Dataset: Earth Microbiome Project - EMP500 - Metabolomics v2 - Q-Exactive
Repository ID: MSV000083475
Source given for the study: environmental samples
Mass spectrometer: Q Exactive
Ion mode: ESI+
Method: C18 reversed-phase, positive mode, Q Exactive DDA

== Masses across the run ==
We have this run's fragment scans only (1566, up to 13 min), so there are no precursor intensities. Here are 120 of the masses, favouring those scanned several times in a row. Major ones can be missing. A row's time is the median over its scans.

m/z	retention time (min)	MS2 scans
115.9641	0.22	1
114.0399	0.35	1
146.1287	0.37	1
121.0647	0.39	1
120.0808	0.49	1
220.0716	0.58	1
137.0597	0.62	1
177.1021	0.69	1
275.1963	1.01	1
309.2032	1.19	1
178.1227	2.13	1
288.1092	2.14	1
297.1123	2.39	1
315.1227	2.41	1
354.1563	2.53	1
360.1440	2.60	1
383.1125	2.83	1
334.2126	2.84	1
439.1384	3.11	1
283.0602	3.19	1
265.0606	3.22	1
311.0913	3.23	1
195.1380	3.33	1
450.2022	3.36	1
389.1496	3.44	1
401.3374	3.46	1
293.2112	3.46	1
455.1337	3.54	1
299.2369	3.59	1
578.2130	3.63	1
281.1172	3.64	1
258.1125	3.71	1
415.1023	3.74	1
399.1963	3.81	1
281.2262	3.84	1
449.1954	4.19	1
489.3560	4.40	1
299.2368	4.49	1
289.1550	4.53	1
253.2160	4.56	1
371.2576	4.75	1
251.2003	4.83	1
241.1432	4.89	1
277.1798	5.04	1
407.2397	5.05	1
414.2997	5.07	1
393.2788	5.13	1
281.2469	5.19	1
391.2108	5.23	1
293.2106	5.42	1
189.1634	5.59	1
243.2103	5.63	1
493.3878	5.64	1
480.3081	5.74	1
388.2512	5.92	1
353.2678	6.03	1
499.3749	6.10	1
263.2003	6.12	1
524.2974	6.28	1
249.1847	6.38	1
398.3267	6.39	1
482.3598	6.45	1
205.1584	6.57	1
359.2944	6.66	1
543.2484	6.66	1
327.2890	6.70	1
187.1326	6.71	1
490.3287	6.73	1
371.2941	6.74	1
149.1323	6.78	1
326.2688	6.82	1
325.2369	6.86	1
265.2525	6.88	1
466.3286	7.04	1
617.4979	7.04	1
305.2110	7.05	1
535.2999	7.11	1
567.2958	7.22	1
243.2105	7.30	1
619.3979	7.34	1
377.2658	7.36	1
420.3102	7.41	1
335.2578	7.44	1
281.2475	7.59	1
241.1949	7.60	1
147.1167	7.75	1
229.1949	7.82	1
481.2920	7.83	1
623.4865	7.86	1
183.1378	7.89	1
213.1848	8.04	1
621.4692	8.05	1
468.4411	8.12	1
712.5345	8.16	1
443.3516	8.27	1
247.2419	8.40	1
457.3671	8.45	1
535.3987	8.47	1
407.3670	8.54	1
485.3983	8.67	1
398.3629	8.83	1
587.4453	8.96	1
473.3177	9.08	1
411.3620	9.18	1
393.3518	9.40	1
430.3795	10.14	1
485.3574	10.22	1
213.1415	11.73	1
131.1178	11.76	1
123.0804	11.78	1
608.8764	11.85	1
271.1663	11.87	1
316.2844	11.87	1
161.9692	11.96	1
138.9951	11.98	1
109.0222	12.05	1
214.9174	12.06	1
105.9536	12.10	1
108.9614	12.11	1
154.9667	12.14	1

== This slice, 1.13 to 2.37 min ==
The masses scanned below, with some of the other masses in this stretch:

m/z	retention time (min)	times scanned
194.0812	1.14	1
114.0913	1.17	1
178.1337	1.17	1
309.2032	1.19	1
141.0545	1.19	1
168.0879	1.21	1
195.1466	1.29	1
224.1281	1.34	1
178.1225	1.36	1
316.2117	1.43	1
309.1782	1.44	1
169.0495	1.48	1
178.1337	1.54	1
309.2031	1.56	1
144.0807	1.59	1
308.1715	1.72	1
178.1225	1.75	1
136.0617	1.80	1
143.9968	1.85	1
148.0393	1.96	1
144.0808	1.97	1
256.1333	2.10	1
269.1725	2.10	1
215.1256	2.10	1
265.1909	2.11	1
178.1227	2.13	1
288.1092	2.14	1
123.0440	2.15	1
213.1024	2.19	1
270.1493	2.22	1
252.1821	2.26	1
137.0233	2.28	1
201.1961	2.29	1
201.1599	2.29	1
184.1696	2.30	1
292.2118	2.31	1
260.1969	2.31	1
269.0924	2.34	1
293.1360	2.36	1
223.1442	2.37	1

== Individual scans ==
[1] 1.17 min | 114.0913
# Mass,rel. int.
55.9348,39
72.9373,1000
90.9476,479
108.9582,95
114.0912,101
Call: Tentative composition C6H12NO+. Much of the strong signal is not assigned to this ion.

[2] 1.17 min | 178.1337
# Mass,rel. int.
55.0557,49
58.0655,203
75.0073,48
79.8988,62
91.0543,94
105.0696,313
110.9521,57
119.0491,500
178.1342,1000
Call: The ion is C10H16N3+. A better scan would help confirm this.

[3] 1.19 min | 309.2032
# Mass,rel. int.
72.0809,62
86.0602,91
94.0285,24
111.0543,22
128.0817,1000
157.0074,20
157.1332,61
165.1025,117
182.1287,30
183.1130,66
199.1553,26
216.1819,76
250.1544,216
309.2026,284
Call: Fragments with one fitting formula: 157.1332 C8H17N2O+, 128.0817 C5H10N3O+, 86.0602 C4H8NO+, 72.0809 C4H10N+. Candidate ion formulas, none certain: C14H25N6O2+, score 0.33.

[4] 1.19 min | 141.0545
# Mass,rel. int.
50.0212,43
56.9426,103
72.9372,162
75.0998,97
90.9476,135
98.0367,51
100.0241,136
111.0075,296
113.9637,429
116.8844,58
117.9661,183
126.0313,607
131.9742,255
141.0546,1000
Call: Ion C7H9O3+, likely [M+H]+ of C7H8O3; structure open.

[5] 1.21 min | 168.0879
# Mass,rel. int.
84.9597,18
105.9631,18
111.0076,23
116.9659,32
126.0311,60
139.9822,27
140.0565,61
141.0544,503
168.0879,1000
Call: Losses from the precursor: C2H4 to 140.0565.

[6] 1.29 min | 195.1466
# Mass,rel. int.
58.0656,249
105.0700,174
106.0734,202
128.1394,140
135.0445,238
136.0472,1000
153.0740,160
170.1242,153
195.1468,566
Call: The ion is C9H20N2NaO+. This ion alone may not settle the call.

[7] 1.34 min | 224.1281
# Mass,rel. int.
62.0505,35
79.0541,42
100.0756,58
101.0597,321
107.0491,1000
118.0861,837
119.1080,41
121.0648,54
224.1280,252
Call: The ion is C12H18NO3+.
Assigned peaks:
224.1280 C12H18NO3+ precursor
121.0648 C8H9O+ loss of C4H9NO2
118.0861 C5H12NO2+ loss of C7H6O
107.0491 C7H7O+ loss of C5H11NO2
101.0597 C5H9O2+ loss of C7H9NO
100.0756 C5H10NO+ loss of C7H8O2
79.0541 C6H7+ loss of C6H11NO3

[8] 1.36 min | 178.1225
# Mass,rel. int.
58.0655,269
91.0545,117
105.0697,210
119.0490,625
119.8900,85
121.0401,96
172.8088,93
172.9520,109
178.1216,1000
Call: The ion is C11H16NO+.
Possible structures for C11H16NO [M]+ (probability):
(3-formylphenyl)methyl-trimethylazanium, C[N+](C)(C)Cc1cccc(C=O)c1 0.34
(2-formylphenyl)methyl-trimethylazanium, C[N+](C)(C)Cc1ccccc1C=O 0.27
trimethyl(phenacyl)azanium, C[N+](C)(C)CC(=O)c1ccccc1 0.16
(4-formylphenyl)methyl-trimethylazanium, C[N+](C)(C)Cc1ccc(C=O)cc1 0.04
something else 0.19
Assigned peaks:
178.1216 C11H16NO+ precursor
119.0490 C8H7O+ loss of C3H9N
105.0697 C8H9+ loss of C3H7NO
91.0545 C7H7+ loss of C4H9NO
58.0655 C3H8N+ loss of C8H8O

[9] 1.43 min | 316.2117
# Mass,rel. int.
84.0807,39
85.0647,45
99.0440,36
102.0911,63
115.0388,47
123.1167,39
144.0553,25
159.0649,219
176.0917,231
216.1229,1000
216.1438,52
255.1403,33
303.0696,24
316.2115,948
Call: [M+H]+ of C16H29NO5; best candidate, uncertain: COC(=O)CCC(=O)OCCN1C(C)(C)CC(O)CC1(C)C.
Possible structures for C16H29NO5 [M+H]+ (probability):
COC(=O)CCC(=O)OCCN1C(C)(C)CC(O)CC1(C)C 0.65
C=C(CC(=O)OC)OOCCN1C(C)(C)CC(O)CC1(C)C 0.06
COC(=O)CCC(=O)OCCN1C(C)(C)CCC(O)C1(C)C 0.03
something else 0.26
Assigned peaks:
316.2115 C16H30NO5+ precursor
216.1229 C10H18NO4+ loss of C6H12O
176.0917 C7H14NO4+ loss of C9H16O
159.0649 C7H11O4+ loss of C9H19NO
115.0388 C5H7O3+
102.0911 C5H12NO+
85.0647 C5H9O+

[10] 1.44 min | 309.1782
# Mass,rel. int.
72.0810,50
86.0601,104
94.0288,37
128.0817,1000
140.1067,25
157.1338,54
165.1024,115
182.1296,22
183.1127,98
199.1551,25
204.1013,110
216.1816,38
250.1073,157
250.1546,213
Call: Fragments with one fitting formula: 157.1338 C8H17N2O+, 128.0817 C5H10N3O+, 86.0601 C4H8NO+.

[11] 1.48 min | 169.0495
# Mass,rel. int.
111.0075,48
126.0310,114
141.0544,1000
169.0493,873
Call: [M+H]+ of C8H8O4; best candidate, uncertain: 2,6-Dimethoxyquinone, COC1=CC(=O)C=C(OC)C1=O.
Possible structures for C8H8O4 [M+H]+ (probability):
2,6-Dimethoxyquinone, COC1=CC(=O)C=C(OC)C1=O 0.58
3-methoxy-6-methylcyclohex-5-ene-1,2,4-trione, COC1C(=O)C=C(C)C(=O)C1=O 0.06
something else 0.36
Assigned peaks:
169.0493 C8H9O4+ precursor
141.0544 C7H9O3+ loss of CO
126.0310 C6H6O3+•
111.0075 C5H3O3+ loss of C3H6O

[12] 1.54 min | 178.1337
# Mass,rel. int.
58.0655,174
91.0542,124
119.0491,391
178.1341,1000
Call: Tentative composition C10H16N3+. A better scan would help confirm this.

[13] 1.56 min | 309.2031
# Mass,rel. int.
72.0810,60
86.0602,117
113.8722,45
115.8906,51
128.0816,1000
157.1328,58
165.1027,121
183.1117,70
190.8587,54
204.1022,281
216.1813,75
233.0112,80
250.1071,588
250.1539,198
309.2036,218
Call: Fragments with one fitting formula: 128.0816 C5H10N3O+, 86.0602 C4H8NO+, 72.0810 C4H10N+.

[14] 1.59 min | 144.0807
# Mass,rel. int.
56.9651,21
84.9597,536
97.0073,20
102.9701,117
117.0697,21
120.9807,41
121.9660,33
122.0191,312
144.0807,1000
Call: The ion is C10H10N+. A better scan would help confirm this.

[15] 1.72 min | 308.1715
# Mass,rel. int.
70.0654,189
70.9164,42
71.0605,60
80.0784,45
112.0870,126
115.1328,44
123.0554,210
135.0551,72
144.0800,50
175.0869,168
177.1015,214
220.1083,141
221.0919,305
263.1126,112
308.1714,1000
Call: Ion C14H22N5O3+, likely [M+H]+ of C14H21N5O3; structure open.
Possible structures for C14H21N5O3 [M+H]+ (probability):
CN(C)C(=N)NCCCC(NC(=O)c1ccccn1)C(=O)O (in silico) 0.13
something else 0.87
Assigned peaks:
308.1714 C14H22N5O3+ precursor
221.0919 C11H13N2O3+ loss of C3H9N3
220.1083 C11H14N3O2+ loss of C3H8N2O
177.1015 C10H13N2O+ loss of C4H9N3O2
175.0869 C10H11N2O+ loss of C4H11N3O2
144.0800 C10H10N+ loss of C4H12N4O3
135.0551 C7H7N2O+ loss of C7H15N3O2
123.0554 C6H7N2O+ loss of C8H15N3O2
112.0870 C5H10N3+ loss of C9H12N2O3
71.0605 C3H7N2+
70.0654 C4H8N+

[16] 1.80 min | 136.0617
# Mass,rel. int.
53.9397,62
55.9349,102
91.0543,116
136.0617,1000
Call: Tentative composition C5H6N5+.

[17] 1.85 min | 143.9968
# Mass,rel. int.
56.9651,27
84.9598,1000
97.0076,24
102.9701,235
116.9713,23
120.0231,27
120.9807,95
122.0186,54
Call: Reads as inorganic or metal-containing ion.

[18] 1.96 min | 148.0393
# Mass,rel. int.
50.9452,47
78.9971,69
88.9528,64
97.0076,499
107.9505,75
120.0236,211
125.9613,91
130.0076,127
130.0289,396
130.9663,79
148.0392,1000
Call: Ion C8H6NO2+, likely [M+H]+ of C8H5NO2; structure open.

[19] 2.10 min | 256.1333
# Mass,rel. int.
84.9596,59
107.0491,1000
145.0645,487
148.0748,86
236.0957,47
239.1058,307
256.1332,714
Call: The ion is C16H18NO2+. Class: Isoquinolines and derivatives.
Assigned peaks:
256.1332 C16H18NO2+ precursor
239.1058 C16H15O2+ loss of NH3
148.0748 C9H10NO+ loss of C7H8O
145.0645 C10H9O+ loss of C6H9NO
107.0491 C7H7O+ loss of C9H11NO

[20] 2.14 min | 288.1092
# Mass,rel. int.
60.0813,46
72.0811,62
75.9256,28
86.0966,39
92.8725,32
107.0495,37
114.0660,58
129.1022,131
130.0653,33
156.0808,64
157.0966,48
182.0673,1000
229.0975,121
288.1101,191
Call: Candidate ion formulas, none certain: C13H14N5O3+, score 0.80. Top candidate: [M+H]+ of C13H13N5O3. Under C13H14N5O3+: assigned ions: 182.0673 C6H8N5O2+, 156.0808 C11H10N+, 114.0660 C4H8N3O+.

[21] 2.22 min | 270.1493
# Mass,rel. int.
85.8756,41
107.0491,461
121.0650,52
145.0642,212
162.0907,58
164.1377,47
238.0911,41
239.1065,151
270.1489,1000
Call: Ion C17H20NO2+, likely [M+H]+ of C17H19NO2; structure open.
Assigned peaks:
270.1489 C17H20NO2+ precursor
239.1065 C16H15O2+ loss of CH5N
162.0907 C10H12NO+ loss of C7H8O
145.0642 C10H9O+ loss of C7H11NO
121.0650 C8H9O+ loss of C9H11NO
107.0491 C7H7O+ loss of C10H13NO

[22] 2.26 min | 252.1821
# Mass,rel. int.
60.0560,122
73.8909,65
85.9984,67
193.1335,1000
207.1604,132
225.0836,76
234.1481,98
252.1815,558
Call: Losses from the precursor: CH3NO to 207.1604.

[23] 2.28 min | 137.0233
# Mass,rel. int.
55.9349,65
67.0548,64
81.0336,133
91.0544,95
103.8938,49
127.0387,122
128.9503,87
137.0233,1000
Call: The ion is C7H5O3+.

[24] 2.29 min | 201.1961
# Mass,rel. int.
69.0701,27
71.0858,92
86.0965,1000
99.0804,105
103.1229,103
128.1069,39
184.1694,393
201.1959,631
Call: [M+H]+ of C11H24N2O; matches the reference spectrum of CCCCCC(=O)NCCCCCN.
Assigned peaks:
201.1959 C11H25N2O+ precursor
184.1694 C11H22NO+ loss of NH3
128.1069 C7H14NO+ from *CNC(=O)CCCCC
103.1229 C5H15N2+ from *NCCCCCN
99.0804 C6H11O+ from *C(=O)CCCCC
86.0965 C5H12N+ from *CCCCCN
71.0858 C5H11+ from *CCCCC
69.0701 C5H9+ loss of C6H16N2O

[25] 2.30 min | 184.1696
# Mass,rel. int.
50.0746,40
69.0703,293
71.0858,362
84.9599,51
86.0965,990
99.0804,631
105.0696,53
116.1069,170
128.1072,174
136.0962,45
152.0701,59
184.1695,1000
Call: Comes out with scan 24, and together they fit one molecule, C11H24N2O, as [M+H]+ there and [M+H-NH3]+ here. The ion is then C11H22NO+.
Assigned peaks:
184.1695 C11H22NO+ precursor
128.1072 C7H14NO+ loss of C4H8
116.1069 C6H14NO+ loss of C5H8
99.0804 C6H11O+ loss of C5H11N
86.0965 C5H12N+ loss of C6H10O
71.0858 C5H11+ loss of C6H11NO
69.0703 C5H9+ loss of C6H13NO

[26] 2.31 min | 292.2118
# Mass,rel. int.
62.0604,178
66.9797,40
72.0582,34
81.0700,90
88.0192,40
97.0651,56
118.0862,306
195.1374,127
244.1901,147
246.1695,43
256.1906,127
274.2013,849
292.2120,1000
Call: Ion C14H30NO5+, likely [M+H]+ of C14H29NO5; structure open.
Assigned peaks:
292.2120 C14H30NO5+ precursor
274.2013 C14H28NO4+ loss of H2O
256.1906 C14H26NO3+ loss of 2 H2O
246.1695 C12H24NO4+ loss of C2H6O
244.1901 C13H26NO3+ loss of CH4O2
195.1374 C12H19O2+
118.0862 C5H12NO2+ loss of C9H18O3
97.0651 C6H9O+
81.0700 C6H9+
62.0604 C2H8NO+

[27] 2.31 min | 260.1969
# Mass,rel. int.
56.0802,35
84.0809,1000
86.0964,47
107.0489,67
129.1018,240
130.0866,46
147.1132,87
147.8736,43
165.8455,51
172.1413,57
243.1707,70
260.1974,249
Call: C12H25N3O3, seen as [M+H]+. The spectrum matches H-Lys-Leu-OH, CC(C)CC(NC(=O)C(N)CCCCN)C(=O)O (MSI level 2). Isomers are not excluded.
Assigned peaks:
260.1974 C12H26N3O3+ precursor
243.1707 C12H23N2O3+ loss of NH3
130.0866 C6H12NO2+ loss of C6H14N2O
129.1018 C6H13N2O+ loss of C6H13NO2
86.0964 C5H12N+ loss of C7H14N2O3
84.0809 C5H10N+ loss of C7H16N2O3

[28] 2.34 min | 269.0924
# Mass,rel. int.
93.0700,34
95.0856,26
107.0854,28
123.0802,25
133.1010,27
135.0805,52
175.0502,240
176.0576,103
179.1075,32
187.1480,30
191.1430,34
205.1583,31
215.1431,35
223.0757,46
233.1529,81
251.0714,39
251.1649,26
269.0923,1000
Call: Fragments with one fitting formula: 135.0805 C9H11O+, 123.0802 C8H11O+, 107.0854 C8H11+, 95.0856 C7H11+, 93.0700 C7H9+.

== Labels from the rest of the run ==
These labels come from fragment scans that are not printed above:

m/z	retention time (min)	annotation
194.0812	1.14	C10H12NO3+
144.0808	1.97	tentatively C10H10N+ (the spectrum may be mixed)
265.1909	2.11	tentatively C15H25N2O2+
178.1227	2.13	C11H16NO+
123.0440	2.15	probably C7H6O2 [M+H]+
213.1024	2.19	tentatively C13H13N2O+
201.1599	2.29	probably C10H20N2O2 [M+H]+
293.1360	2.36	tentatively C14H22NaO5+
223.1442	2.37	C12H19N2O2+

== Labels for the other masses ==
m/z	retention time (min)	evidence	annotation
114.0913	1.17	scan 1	tentatively C6H12NO+ (the spectrum may be mixed)
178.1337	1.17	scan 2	probably C10H16N3+
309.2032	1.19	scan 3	unassigned
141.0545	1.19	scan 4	probably C7H8O3 [M+H]+
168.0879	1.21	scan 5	unassigned
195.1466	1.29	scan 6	probably C9H20N2NaO+
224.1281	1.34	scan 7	C12H18NO3+
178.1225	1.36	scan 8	C11H16NO+
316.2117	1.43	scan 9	tentatively COC(=O)CCC(=O)OCCN1C(C)(C)CC(O)CC1(C)C, C16H29NO5 [M+H]+, usually a lab contaminant
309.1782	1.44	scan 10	unassigned
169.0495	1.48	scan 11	tentatively 2,6-Dimethoxyquinone, C8H8O4 [M+H]+
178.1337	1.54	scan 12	tentatively C10H16N3+
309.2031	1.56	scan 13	unassigned
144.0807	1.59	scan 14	probably C10H10N+
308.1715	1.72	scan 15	probably C14H21N5O3 [M+H]+
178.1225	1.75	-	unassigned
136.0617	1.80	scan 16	tentatively C5H6N5+
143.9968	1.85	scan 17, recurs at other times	probably an inorganic or metal-containing ion (perhaps background, or a peak's tail)
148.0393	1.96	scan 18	probably C8H5NO2 [M+H]+
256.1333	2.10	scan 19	C16H18NO2+
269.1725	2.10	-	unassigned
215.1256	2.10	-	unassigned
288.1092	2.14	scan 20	unassigned
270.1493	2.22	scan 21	probably C17H19NO2 [M+H]+
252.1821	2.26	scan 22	unassigned
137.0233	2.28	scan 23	probably C7H5O3+
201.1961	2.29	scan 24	putatively CCCCCC(=O)NCCCCCN, C11H24N2O [M+H]+
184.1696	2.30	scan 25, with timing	probably [M+H-NH3]+ of the molecule that gives 201.1961 (putatively CCCCCC(=O)NCCCCCN)
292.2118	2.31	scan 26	probably C14H29NO5 [M+H]+
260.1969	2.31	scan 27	putatively H-Lys-Leu-OH or an isomer, C12H25N3O3 [M+H]+
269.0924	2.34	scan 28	unassigned

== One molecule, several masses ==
- At 2.29 min, 2 masses probably come from one molecule, putatively CCCCCC(=O)NCCCCCN (C11H24N2O): 201.1961 [M+H]+ and 184.1696 [M+H-NH3]+.